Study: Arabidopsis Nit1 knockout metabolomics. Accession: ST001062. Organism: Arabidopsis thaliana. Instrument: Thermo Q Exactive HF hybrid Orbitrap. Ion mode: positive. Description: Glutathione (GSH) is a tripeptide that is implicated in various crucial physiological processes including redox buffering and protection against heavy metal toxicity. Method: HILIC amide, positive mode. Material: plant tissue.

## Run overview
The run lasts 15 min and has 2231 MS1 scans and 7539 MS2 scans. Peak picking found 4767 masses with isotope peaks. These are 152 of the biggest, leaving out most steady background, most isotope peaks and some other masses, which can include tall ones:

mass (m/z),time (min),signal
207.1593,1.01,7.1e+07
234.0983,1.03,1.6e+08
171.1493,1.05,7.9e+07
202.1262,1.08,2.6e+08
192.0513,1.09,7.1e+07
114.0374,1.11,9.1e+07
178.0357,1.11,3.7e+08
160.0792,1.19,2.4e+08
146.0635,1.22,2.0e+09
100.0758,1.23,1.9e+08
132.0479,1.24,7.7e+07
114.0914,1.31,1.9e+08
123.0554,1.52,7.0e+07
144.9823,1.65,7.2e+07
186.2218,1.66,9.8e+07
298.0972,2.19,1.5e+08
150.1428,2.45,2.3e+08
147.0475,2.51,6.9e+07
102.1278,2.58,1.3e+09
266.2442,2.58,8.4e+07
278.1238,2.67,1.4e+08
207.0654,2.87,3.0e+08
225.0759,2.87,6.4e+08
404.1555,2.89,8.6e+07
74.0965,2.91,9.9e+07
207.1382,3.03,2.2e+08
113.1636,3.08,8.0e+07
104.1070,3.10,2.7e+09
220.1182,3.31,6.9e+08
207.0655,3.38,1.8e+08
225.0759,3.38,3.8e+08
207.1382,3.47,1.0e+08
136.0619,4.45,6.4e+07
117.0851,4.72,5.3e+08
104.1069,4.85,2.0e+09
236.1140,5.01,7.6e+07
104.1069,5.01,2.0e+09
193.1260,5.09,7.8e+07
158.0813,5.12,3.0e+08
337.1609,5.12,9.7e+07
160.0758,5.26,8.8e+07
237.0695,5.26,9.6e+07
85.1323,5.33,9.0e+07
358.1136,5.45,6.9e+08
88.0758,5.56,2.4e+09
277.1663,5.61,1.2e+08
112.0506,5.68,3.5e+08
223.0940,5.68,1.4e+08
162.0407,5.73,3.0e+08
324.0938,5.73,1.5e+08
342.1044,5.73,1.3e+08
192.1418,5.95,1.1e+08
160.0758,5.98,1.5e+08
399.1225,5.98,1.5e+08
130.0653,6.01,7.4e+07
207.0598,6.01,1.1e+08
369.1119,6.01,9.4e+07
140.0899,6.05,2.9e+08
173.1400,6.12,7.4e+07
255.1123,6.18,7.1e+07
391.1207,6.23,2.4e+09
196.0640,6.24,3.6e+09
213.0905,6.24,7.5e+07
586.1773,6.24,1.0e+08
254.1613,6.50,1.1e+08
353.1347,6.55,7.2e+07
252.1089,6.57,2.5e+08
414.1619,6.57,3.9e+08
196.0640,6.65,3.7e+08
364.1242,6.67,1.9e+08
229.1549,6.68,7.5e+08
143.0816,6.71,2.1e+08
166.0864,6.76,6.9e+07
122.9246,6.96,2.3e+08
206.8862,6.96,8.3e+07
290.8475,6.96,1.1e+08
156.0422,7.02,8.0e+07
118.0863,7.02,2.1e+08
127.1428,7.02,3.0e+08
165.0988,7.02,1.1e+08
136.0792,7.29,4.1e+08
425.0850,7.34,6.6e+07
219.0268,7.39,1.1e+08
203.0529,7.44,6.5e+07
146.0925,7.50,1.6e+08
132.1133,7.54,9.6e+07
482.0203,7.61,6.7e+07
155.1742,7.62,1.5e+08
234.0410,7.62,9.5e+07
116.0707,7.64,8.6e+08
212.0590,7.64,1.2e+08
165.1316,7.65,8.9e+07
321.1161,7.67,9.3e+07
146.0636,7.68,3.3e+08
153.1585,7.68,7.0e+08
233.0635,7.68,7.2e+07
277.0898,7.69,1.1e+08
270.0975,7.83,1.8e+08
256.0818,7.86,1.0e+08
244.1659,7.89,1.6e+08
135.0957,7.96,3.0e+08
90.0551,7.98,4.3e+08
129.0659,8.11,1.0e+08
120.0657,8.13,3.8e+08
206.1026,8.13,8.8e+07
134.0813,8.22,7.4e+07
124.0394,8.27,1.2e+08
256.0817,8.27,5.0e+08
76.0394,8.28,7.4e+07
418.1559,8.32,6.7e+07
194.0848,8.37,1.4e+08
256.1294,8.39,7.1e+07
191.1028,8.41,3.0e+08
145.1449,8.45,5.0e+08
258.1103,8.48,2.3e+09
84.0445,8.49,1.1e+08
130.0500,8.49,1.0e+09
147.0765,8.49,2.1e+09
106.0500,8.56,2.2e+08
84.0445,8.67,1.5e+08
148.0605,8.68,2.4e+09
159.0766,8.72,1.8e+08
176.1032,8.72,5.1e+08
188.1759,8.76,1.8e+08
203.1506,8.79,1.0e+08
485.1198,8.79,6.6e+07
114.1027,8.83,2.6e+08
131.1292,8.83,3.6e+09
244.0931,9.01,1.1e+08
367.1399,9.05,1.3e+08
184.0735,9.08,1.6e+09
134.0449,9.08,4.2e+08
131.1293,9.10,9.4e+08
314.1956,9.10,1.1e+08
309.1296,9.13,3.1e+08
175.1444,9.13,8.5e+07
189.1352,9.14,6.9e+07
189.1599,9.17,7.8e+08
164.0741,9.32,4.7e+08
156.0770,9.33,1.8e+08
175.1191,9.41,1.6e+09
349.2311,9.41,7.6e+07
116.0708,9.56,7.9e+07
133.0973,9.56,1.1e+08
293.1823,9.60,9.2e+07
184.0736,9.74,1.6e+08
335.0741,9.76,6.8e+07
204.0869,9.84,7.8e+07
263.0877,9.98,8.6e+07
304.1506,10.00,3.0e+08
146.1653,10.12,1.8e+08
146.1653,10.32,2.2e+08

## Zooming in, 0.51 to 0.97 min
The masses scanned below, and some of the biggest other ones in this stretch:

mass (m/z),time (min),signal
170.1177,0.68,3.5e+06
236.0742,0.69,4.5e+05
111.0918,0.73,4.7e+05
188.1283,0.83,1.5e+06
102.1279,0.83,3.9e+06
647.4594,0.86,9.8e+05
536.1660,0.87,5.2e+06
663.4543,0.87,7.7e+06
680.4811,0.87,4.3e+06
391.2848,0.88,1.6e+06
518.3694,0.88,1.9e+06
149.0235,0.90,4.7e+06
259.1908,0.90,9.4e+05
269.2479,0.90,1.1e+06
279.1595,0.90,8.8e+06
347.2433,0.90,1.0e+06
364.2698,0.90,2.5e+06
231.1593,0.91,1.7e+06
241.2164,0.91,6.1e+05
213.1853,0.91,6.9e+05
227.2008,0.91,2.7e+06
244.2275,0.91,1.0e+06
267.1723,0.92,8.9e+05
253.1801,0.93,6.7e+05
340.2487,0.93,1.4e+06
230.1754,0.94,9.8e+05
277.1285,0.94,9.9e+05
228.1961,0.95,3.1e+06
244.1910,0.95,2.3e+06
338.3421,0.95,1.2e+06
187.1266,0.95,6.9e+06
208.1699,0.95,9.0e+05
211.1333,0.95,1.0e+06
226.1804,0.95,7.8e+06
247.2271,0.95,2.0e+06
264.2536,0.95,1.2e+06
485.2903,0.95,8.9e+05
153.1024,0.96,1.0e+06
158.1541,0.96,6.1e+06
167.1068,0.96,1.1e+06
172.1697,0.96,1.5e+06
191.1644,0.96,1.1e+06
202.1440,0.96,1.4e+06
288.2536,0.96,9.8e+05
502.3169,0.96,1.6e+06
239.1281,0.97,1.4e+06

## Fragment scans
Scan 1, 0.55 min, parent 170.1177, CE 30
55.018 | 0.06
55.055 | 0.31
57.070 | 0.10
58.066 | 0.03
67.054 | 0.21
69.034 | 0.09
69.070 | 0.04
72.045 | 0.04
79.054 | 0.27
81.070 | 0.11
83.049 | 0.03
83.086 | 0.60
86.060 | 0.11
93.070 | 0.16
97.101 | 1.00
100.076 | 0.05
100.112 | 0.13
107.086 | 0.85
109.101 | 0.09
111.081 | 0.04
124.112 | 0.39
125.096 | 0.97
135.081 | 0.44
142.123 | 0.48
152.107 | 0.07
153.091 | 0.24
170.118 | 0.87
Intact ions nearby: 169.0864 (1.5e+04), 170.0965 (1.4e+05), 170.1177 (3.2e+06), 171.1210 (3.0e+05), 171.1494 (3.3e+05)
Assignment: Ion formula C9H16NO2+; adduct and structure open. (p = 1.00).
Peaks: m/z 170.118 precursor; m/z 153.091 C9H13O2+ (loss of NH3); m/z 152.107 C9H14NO+ (loss of H2O); m/z 142.123 C8H16NO+ (loss of CO); m/z 135.081 C9H11O+ (loss of H2O + NH3); m/z 125.096 C8H13O+ (loss of CH3NO); m/z 124.112 C8H14N+ (loss of CH2O2); m/z 111.081 C7H11O+ (loss of C2H5NO); m/z 109.101 C8H13+ (loss of CH3NO2); m/z 107.086 C8H11+ (loss of CH5NO2); m/z 100.112 C6H14N+ (loss of C3H2O2); m/z 100.076 C5H10NO+ (loss of C4H6O); m/z 97.101 C7H13+ (loss of C2H3NO2); m/z 93.070 C7H9+ (loss of C2H7NO2); m/z 86.060 C4H8NO+ (loss of C5H8O); m/z 83.086 C6H11+ (loss of C3H5NO2); m/z 81.070 C6H9+ (loss of C3H7NO2); m/z 79.054 C6H7+ (loss of C3H9NO2); m/z 69.070 C5H9+; m/z 69.034 C4H5O+; m/z 67.054 C5H7+; m/z 57.070 C4H9+; m/z 55.055 C4H7+; m/z 55.018 C3H3O+

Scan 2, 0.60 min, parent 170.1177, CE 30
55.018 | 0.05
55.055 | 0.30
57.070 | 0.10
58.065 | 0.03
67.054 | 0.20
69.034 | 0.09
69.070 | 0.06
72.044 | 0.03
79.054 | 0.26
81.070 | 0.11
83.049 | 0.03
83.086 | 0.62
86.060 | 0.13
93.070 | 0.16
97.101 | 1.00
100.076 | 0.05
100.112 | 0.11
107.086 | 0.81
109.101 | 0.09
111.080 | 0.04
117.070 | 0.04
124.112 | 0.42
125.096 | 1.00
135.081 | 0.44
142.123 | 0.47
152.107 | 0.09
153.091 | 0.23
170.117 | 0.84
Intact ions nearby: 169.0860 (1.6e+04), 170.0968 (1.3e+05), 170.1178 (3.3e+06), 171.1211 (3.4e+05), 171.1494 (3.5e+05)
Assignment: Ion formula C9H16NO2+; adduct and structure open. (p = 1.00).
Peaks: m/z 170.117 precursor; m/z 153.091 C9H13O2+ (loss of NH3); m/z 152.107 C9H14NO+ (loss of H2O); m/z 142.123 C8H16NO+ (loss of CO); m/z 135.081 C9H11O+ (loss of H2O + NH3); m/z 125.096 C8H13O+ (loss of CH3NO); m/z 124.112 C8H14N+ (loss of CH2O2); m/z 117.070 C9H9+ (loss of 2 H2O + NH3); m/z 111.080 C7H11O+ (loss of C2H5NO); m/z 109.101 C8H13+ (loss of CH3NO2); m/z 107.086 C8H11+ (loss of CH5NO2); m/z 100.112 C6H14N+ (loss of C3H2O2); m/z 100.076 C5H10NO+ (loss of C4H6O); m/z 97.101 C7H13+ (loss of C2H3NO2); m/z 93.070 C7H9+ (loss of C2H7NO2); m/z 86.060 C4H8NO+ (loss of C5H8O); m/z 83.086 C6H11+ (loss of C3H5NO2); m/z 81.070 C6H9+ (loss of C3H7NO2); m/z 79.054 C6H7+ (loss of C3H9NO2); m/z 69.070 C5H9+; m/z 69.034 C4H5O+; m/z 67.054 C5H7+; m/z 57.070 C4H9+; m/z 55.055 C4H7+; m/z 55.018 C3H3O+

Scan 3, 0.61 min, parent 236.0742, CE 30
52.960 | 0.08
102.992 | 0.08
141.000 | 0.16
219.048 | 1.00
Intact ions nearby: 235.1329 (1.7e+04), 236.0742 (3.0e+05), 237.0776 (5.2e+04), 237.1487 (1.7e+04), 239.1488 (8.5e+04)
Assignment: Ion formula C12H14NO2S+; adduct and structure open. (p = 0.95).
Peaks: m/z 219.048 C12H11O2S+ (loss of NH3); m/z 141.000 C6H5O2S+ (loss of C6H9N)

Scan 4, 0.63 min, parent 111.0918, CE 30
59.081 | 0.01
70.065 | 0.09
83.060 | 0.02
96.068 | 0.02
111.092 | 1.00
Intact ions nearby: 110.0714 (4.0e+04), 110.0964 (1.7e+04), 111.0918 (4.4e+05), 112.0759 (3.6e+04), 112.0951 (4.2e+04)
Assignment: Ion formula C6H11N2+; adduct and structure open. (p = 0.99).
Peaks: m/z 111.092 precursor; m/z 83.060 C4H7N2+ (loss of C2H4); m/z 70.065 C4H8N+ (loss of C2H3N)

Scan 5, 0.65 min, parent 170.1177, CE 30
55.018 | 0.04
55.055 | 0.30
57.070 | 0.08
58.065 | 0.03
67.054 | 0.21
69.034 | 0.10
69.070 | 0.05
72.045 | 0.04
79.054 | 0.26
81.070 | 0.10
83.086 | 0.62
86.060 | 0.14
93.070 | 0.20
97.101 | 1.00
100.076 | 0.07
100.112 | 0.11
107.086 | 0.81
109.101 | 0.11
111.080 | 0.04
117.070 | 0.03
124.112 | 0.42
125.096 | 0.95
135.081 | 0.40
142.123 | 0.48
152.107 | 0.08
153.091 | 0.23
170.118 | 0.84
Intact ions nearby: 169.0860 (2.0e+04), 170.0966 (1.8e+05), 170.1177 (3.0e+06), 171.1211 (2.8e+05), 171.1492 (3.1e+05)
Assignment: Ion formula C9H16NO2+; adduct and structure open. (p = 1.00).
Peaks: m/z 170.118 precursor; m/z 153.091 C9H13O2+ (loss of NH3); m/z 152.107 C9H14NO+ (loss of H2O); m/z 142.123 C8H16NO+ (loss of CO); m/z 135.081 C9H11O+ (loss of H2O + NH3); m/z 125.096 C8H13O+ (loss of CH3NO); m/z 124.112 C8H14N+ (loss of CH2O2); m/z 111.080 C7H11O+ (loss of C2H5NO); m/z 109.101 C8H13+ (loss of CH3NO2); m/z 107.086 C8H11+ (loss of CH5NO2); m/z 100.112 C6H14N+ (loss of C3H2O2); m/z 100.076 C5H10NO+ (loss of C4H6O); m/z 97.101 C7H13+ (loss of C2H3NO2); m/z 93.070 C7H9+ (loss of C2H7NO2); m/z 86.060 C4H8NO+ (loss of C5H8O); m/z 83.086 C6H11+ (loss of C3H5NO2); m/z 81.070 C6H9+ (loss of C3H7NO2); m/z 79.054 C6H7+ (loss of C3H9NO2); m/z 69.070 C5H9+; m/z 69.034 C4H5O+; m/z 67.054 C5H7+; m/z 57.070 C4H9+; m/z 55.055 C4H7+; m/z 55.018 C3H3O+

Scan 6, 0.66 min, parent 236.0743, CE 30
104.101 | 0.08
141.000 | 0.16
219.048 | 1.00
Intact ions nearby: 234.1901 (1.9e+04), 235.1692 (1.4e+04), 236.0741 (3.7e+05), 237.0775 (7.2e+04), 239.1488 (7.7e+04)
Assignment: Ion formula C12H14NO2S+; adduct and structure open. (p = 1.00).
Peaks: m/z 219.048 C12H11O2S+ (loss of NH3); m/z 141.000 C6H5O2S+ (loss of C6H9N)

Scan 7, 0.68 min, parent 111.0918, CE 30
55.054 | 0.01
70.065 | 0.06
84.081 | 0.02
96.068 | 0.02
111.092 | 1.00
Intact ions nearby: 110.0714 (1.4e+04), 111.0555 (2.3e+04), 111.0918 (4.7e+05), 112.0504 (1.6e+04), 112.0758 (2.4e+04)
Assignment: Ion formula C6H11N2+; adduct and structure open. (p = 1.00).
Peaks: m/z 111.092 precursor; m/z 84.081 C5H10N+ (loss of HCN); m/z 70.065 C4H8N+ (loss of C2H3N); m/z 55.054 C4H7+ (loss of C2H4N2)

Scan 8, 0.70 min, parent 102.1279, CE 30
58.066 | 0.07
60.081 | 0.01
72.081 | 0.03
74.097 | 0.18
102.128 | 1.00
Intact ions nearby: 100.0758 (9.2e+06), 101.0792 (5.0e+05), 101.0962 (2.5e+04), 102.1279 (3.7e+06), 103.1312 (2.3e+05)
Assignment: C6H16N+; most likely C6H15N as [M+H]+. No structure assigned. (p = 0.92).
Ranked candidates for C6H15N [M+H]+: Triethylamine, CCN(CC)CC 0.45; other 0.55
Peaks: m/z 102.128 precursor; m/z 74.097 C4H12N+ (loss of C2H4); m/z 72.081 C4H10N+ (loss of C2H6); m/z 60.081 C3H10N+ (loss of C3H6); m/z 58.066 C3H8N+ (loss of C3H8)

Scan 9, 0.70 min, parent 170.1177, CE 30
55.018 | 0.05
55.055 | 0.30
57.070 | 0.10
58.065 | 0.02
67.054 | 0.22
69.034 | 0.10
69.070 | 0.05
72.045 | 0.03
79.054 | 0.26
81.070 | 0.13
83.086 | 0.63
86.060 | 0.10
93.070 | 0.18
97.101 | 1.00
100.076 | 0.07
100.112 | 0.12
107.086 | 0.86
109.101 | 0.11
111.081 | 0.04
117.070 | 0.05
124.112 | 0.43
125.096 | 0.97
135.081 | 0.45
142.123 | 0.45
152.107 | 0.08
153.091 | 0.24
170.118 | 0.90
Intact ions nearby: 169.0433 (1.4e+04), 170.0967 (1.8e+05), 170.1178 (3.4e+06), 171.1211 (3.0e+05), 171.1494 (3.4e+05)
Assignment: Ion formula C9H16NO2+; adduct and structure open. (p = 1.00).
Peaks: m/z 170.118 precursor; m/z 153.091 C9H13O2+ (loss of NH3); m/z 152.107 C9H14NO+ (loss of H2O); m/z 142.123 C8H16NO+ (loss of CO); m/z 135.081 C9H11O+ (loss of H2O + NH3); m/z 125.096 C8H13O+ (loss of CH3NO); m/z 124.112 C8H14N+ (loss of CH2O2); m/z 117.070 C9H9+ (loss of 2 H2O + NH3); m/z 109.101 C8H13+ (loss of CH3NO2); m/z 107.086 C8H11+ (loss of CH5NO2); m/z 100.112 C6H14N+ (loss of C3H2O2); m/z 100.076 C5H10NO+ (loss of C4H6O); m/z 97.101 C7H13+ (loss of C2H3NO2); m/z 93.070 C7H9+ (loss of C2H7NO2); m/z 86.060 C4H8NO+ (loss of C5H8O); m/z 83.086 C6H11+ (loss of C3H5NO2); m/z 81.070 C6H9+ (loss of C3H7NO2); m/z 79.054 C6H7+ (loss of C3H9NO2); m/z 69.070 C5H9+; m/z 69.034 C4H5O+; m/z 67.054 C5H7+; m/z 57.070 C4H9+; m/z 55.055 C4H7+; m/z 55.018 C3H3O+

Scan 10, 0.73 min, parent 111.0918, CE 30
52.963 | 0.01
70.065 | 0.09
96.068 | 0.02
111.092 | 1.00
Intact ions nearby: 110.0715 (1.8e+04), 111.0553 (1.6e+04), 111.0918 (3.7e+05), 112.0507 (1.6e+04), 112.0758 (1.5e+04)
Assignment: Ion formula C6H11N2+; adduct and structure open. (p = 0.99).
Peaks: m/z 111.092 precursor; m/z 70.065 C4H8N+ (loss of C2H3N)

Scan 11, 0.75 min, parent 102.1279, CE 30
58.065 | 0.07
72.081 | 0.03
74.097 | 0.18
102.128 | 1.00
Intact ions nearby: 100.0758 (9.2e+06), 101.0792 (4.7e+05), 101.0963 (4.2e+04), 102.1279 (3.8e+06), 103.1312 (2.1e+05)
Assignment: C6H16N+; most likely C6H15N as [M+H]+. No structure assigned. (p = 0.92). Likely class: Organonitrogen compounds.
Ranked candidates for C6H15N [M+H]+: Triethylamine, CCN(CC)CC 0.45; other 0.55
Peaks: m/z 102.128 precursor; m/z 74.097 C4H12N+ (loss of C2H4); m/z 72.081 C4H10N+ (loss of C2H6); m/z 58.065 C3H8N+ (loss of C3H8)

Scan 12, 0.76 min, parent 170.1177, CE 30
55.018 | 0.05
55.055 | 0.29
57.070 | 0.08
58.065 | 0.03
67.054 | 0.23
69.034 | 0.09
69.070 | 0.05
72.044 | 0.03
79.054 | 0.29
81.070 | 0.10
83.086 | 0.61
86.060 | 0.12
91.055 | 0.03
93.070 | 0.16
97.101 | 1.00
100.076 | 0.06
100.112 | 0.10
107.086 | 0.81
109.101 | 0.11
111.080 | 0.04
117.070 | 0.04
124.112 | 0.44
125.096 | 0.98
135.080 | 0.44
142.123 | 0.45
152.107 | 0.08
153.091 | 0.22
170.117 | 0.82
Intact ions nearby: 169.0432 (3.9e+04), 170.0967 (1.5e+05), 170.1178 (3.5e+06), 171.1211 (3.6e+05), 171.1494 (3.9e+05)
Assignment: Ion formula C9H16NO2+; adduct and structure open. (p = 1.00).
Peaks: m/z 170.117 precursor; m/z 153.091 C9H13O2+ (loss of NH3); m/z 152.107 C9H14NO+ (loss of H2O); m/z 142.123 C8H16NO+ (loss of CO); m/z 135.080 C9H11O+ (loss of H2O + NH3); m/z 125.096 C8H13O+ (loss of CH3NO); m/z 124.112 C8H14N+ (loss of CH2O2); m/z 117.070 C9H9+ (loss of 2 H2O + NH3); m/z 111.080 C7H11O+ (loss of C2H5NO); m/z 109.101 C8H13+ (loss of CH3NO2); m/z 107.086 C8H11+ (loss of CH5NO2); m/z 100.112 C6H14N+ (loss of C3H2O2); m/z 100.076 C5H10NO+ (loss of C4H6O); m/z 97.101 C7H13+ (loss of C2H3NO2); m/z 93.070 C7H9+ (loss of C2H7NO2); m/z 86.060 C4H8NO+ (loss of C5H8O); m/z 83.086 C6H11+ (loss of C3H5NO2); m/z 81.070 C6H9+ (loss of C3H7NO2); m/z 79.054 C6H7+ (loss of C3H9NO2); m/z 69.070 C5H9+; m/z 69.034 C4H5O+; m/z 67.054 C5H7+; m/z 57.070 C4H9+; m/z 55.055 C4H7+; m/z 55.018 C3H3O+

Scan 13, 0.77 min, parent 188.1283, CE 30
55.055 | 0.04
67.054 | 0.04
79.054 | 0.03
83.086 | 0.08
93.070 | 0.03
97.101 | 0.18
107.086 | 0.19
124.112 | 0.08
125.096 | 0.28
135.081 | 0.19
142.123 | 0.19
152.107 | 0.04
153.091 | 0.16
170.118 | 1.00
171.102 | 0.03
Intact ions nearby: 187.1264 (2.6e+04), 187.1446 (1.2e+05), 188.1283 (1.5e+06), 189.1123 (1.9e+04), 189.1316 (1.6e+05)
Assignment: C9H18NO3+; most likely C9H17NO3 as [M+H]+. No structure assigned. (p = 0.98). Likely class: Fatty Acyls.
Ranked candidates for C9H17NO3 [M+H]+: 9-amino-9-oxononanoic acid, NC(=O)CCCCCCCC(=O)O 0.35; 8-amino-7-oxononanoic acid, CC(N)C(=O)CCCCCC(=O)O 0.07; 8-amino-2-methyl-8-oxooctanoic acid, CC(CCCCCC(N)=O)C(=O)O 0.05; other 0.53
Peaks: m/z 170.118 C9H16NO2+ (loss of H2O); m/z 153.091 C9H13O2+ (loss of H2O + NH3); m/z 152.107 C9H14NO+ (loss of 2 H2O); m/z 142.123 C8H16NO+ (loss of CH2O2); m/z 135.081 C9H11O+ (loss of 2 H2O + NH3); m/z 125.096 C8H13O+ (loss of CH5NO2); m/z 124.112 C8H14N+ (loss of CH2O2 + H2O); m/z 107.086 C8H11+; m/z 97.101 C7H13+ (loss of C2H5NO3); m/z 83.086 C6H11+

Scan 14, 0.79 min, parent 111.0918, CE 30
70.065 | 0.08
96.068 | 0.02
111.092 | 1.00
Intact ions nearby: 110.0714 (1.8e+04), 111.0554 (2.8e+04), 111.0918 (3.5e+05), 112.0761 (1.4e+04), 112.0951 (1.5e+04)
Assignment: Ion formula C6H11N2+; adduct and structure open. (p = 0.99).
Peaks: m/z 111.092 precursor; m/z 70.065 C4H8N+ (loss of C2H3N)

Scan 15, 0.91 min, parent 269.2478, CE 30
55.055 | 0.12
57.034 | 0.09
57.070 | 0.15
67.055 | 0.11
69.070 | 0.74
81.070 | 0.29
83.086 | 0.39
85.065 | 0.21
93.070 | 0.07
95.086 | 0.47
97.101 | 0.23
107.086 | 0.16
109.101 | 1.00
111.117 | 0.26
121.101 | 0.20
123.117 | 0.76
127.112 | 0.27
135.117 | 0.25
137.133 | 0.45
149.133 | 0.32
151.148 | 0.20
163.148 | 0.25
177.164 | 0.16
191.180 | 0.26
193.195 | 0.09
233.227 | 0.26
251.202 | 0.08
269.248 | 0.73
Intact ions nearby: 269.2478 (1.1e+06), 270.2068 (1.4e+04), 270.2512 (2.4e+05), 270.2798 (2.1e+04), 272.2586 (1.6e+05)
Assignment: Level 3: related to FA 16:1, with +CH2 (+14.0157 Da). So [M+H]+ of C17H32O2. Likely change: one more CH2 (methylated form or homolog). The link is tentative.
Peaks: m/z 269.248 precursor; m/z 233.227 C17H29+ (loss of 2 H2O); m/z 191.180 C14H23+; m/z 151.148 C11H19+; m/z 137.133 C10H17+; m/z 135.117 C10H15+; m/z 127.112 C8H15O+; m/z 123.117 C9H15+; m/z 121.101 C9H13+; m/z 111.117 C8H15+; m/z 109.101 C8H13+; m/z 107.086 C8H11+; m/z 97.101 C7H13+; m/z 95.086 C7H11+; m/z 93.070 C7H9+; m/z 85.065 C5H9O+; m/z 83.086 C6H11+; m/z 81.070 C6H9+; m/z 69.070 C5H9+; m/z 67.055 C5H7+; m/z 57.070 C4H9+; m/z 57.034 C3H5O+; m/z 55.055 C4H7+

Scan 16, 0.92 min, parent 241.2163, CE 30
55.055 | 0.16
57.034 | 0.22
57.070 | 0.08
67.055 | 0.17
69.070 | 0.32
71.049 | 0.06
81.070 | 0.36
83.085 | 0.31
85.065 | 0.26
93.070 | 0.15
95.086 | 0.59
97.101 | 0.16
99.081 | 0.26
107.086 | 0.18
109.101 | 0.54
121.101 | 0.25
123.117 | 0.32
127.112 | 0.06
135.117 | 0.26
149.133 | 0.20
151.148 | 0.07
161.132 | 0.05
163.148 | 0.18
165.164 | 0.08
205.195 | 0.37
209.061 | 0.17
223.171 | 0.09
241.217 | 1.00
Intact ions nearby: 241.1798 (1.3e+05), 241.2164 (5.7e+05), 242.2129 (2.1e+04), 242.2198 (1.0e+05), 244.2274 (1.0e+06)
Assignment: C15H29O2+; most likely C15H28O2 as [M+H]+. No structure assigned. (p = 0.85).
Peaks: m/z 241.217 precursor; m/z 205.195 C15H25+ (loss of 2 H2O); m/z 165.164 C12H21+ (loss of C3H8O2); m/z 163.148 C12H19+; m/z 161.132 C12H17+; m/z 151.148 C11H19+ (loss of C4H10O2); m/z 127.112 C8H15O+; m/z 123.117 C9H15+; m/z 121.101 C9H13+; m/z 109.101 C8H13+; m/z 107.086 C8H11+; m/z 99.081 C6H11O+; m/z 97.101 C7H13+; m/z 95.086 C7H11+; m/z 93.070 C7H9+; m/z 85.065 C5H9O+; m/z 83.085 C6H11+; m/z 81.070 C6H9+; m/z 71.049 C4H7O+; m/z 69.070 C5H9+; m/z 67.055 C5H7+; m/z 57.070 C4H9+; m/z 57.034 C3H5O+; m/z 55.055 C4H7+

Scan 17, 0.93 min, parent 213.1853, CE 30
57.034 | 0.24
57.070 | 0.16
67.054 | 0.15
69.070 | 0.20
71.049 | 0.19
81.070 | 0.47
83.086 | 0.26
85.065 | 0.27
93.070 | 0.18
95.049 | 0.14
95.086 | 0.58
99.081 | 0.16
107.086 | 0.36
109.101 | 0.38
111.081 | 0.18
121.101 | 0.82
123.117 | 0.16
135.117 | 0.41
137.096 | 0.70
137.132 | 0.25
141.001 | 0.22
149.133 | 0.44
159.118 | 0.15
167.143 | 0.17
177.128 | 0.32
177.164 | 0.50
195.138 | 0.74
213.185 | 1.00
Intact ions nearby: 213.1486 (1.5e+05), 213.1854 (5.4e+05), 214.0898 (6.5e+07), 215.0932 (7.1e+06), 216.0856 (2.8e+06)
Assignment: C13H25O2+; most likely C13H24O2 as [M+H]+. No structure assigned. (p = 0.92).
Peaks: m/z 213.185 precursor; m/z 177.164 C13H21+ (loss of 2 H2O); m/z 167.143 C11H19O+ (loss of C2H6O); m/z 149.133 C11H17+; m/z 137.132 C10H17+ (loss of C3H8O2); m/z 135.117 C10H15+; m/z 123.117 C9H15+ (loss of C4H10O2); m/z 111.081 C7H11O+; m/z 109.101 C8H13+; m/z 107.086 C8H11+; m/z 99.081 C6H11O+; m/z 95.086 C7H11+; m/z 95.049 C6H7O+; m/z 93.070 C7H9+; m/z 85.065 C5H9O+; m/z 83.086 C6H11+; m/z 81.070 C6H9+; m/z 71.049 C4H7O+; m/z 69.070 C5H9+; m/z 67.054 C5H7+; m/z 57.070 C4H9+; m/z 57.034 C3H5O+

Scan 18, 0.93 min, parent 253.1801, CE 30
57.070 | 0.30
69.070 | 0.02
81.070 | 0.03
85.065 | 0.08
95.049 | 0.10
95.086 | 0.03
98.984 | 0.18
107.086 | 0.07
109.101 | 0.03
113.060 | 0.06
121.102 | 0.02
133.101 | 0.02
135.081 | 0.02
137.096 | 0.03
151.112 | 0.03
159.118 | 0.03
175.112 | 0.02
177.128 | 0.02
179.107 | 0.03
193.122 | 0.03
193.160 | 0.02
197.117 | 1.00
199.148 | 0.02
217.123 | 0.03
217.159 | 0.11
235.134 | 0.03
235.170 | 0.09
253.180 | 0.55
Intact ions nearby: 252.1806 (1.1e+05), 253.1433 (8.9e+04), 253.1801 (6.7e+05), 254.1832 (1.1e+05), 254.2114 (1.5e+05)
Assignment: Ion formula C15H25O3+; adduct and structure open. (p = 0.99).
Peaks: m/z 253.180 precursor; m/z 235.170 C15H23O2+ (loss of H2O); m/z 217.159 C15H21O+ (loss of 2 H2O); m/z 197.117 C11H17O3+ (loss of C4H8); m/z 113.060 C6H9O2+; m/z 107.086 C8H11+; m/z 95.049 C6H7O+; m/z 85.065 C5H9O+; m/z 57.070 C4H9+

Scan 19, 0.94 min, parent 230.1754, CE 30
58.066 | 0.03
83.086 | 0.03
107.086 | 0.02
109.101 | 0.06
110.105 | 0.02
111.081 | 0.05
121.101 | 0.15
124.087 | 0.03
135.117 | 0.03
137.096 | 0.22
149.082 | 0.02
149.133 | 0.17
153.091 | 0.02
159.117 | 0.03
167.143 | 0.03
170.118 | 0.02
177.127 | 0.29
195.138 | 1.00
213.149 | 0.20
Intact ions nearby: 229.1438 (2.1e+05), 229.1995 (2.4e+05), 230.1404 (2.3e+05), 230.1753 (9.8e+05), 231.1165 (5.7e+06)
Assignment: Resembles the [M+NH4]+ spectrum of gamma-Decalactone (CCCCCCC1CCC(=O)O1, m/z 188.1645); the precursor differs by +C2H2O. Ion C12H24NO3+, neutral C12H20O3. The formula is firmer than the structure.
Peaks: m/z 213.149 C12H21O3+ (loss of NH3); m/z 195.138 C12H19O2+ (loss of H2O + NH3); m/z 177.127 C12H17O+ (loss of 2 H2O + NH3); m/z 153.091 C9H13O2+; m/z 137.096 C9H13O+; m/z 135.117 C10H15+; m/z 111.081 C7H11O+; m/z 109.101 C8H13+; m/z 107.086 C8H11+; m/z 83.086 C6H11+

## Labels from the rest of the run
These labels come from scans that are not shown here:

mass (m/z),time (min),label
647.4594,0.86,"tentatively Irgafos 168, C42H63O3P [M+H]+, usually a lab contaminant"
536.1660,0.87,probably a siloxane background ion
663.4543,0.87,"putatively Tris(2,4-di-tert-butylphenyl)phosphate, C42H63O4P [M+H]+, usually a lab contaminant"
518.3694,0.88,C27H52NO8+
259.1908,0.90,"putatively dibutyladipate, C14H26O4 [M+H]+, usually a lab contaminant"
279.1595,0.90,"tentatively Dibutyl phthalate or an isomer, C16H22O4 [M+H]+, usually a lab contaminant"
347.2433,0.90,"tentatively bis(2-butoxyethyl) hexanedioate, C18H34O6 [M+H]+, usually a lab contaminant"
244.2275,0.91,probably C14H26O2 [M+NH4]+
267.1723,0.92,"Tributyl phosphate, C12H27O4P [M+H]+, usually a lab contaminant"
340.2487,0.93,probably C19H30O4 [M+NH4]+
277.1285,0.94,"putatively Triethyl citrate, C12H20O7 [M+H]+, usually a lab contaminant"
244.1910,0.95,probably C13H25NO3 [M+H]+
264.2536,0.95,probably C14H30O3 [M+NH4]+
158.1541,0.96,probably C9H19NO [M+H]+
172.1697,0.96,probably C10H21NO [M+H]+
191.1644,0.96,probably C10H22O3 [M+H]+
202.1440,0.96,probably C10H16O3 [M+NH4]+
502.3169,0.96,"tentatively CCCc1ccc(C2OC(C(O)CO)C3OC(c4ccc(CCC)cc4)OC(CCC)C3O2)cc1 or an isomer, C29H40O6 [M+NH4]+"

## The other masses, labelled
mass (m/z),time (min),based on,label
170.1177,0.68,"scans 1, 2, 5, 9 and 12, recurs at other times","C9H16NO2+ (perhaps background, or a peak's tail)"
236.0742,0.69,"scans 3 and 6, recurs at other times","C12H14NO2S+ (perhaps background, or a peak's tail)"
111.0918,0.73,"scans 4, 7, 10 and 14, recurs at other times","C6H11N2+ (perhaps background, or a peak's tail)"
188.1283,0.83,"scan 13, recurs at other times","probably C9H17NO3 [M+H]+ (perhaps background, or a peak's tail)"
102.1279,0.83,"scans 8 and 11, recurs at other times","probably C6H15N [M+H]+ (perhaps background, or a peak's tail)"
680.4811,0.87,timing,"probably [M+NH4]+ of the molecule that gives 663.4543 (putatively Tris(2,4-di-tert-butylphenyl)phosphate), usually a lab contaminant"
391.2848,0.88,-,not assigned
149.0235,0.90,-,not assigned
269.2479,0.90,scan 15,probably C17H32O2 [M+H]+
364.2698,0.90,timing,"probably [M+NH4]+ of the molecule that gives 347.2433 (tentatively bis(2-butoxyethyl) hexanedioate), usually a lab contaminant"
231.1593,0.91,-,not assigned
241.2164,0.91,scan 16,probably C15H28O2 [M+H]+
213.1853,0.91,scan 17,probably C13H24O2 [M+H]+
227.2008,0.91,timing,probably [M+H]+ of the molecule that gives 244.2275 (C14H26O2)
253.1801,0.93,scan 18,C15H25O3+
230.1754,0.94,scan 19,probably C12H20O3 [M+NH4]+
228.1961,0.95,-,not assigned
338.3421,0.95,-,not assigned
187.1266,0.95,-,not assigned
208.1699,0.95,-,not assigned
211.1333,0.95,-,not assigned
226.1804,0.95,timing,probably [M+H-H2O]+ of the molecule that gives 244.1910 (C13H25NO3)
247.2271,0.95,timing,probably [M+H]+ of the molecule that gives 264.2536 (C14H30O3)
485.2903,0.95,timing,probably [M+H]+ of the molecule that gives 502.3169 (C29H40O6)
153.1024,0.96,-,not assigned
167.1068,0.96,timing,probably [M+H-H2O]+ of the molecule that gives 202.1440 (C10H16O3)
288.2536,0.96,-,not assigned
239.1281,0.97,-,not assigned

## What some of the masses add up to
- At 0.87 min, 2 masses probably come from one molecule, putatively Tris(2,4-di-tert-butylphenyl)phosphate (C42H63O4P), usually a lab contaminant: 663.4543 [M+H]+ and 680.4811 [M+NH4]+.
- At 0.90 min, 2 masses probably come from one molecule, tentatively bis(2-butoxyethyl) hexanedioate (C18H34O6), usually a lab contaminant: 347.2433 [M+H]+ and 364.2698 [M+NH4]+.
- At 0.91 min, 2 masses probably come from one molecule, C14H26O2: 244.2275 [M+NH4]+ and 227.2008 [M+H]+.
- At 0.95 min, 2 masses probably come from one molecule, C13H25NO3: 244.1910 [M+H]+ and 226.1804 [M+H-H2O]+.
- At 0.95 min, 2 masses probably come from one molecule, C14H30O3: 264.2536 [M+NH4]+ and 247.2271 [M+H]+.
- At 0.96 min, 2 masses probably come from one molecule, tentatively CCCc1ccc(C2OC(C(O)CO)C3OC(c4ccc(CCC)cc4)OC(CCC)C3O2)cc1 or an isomer (C29H40O6): 502.3169 [M+NH4]+ and 485.2903 [M+H]+.
- At 0.96 min, 2 masses probably come from one molecule, C10H16O3: 202.1440 [M+NH4]+ and 167.1068 [M+H-H2O]+.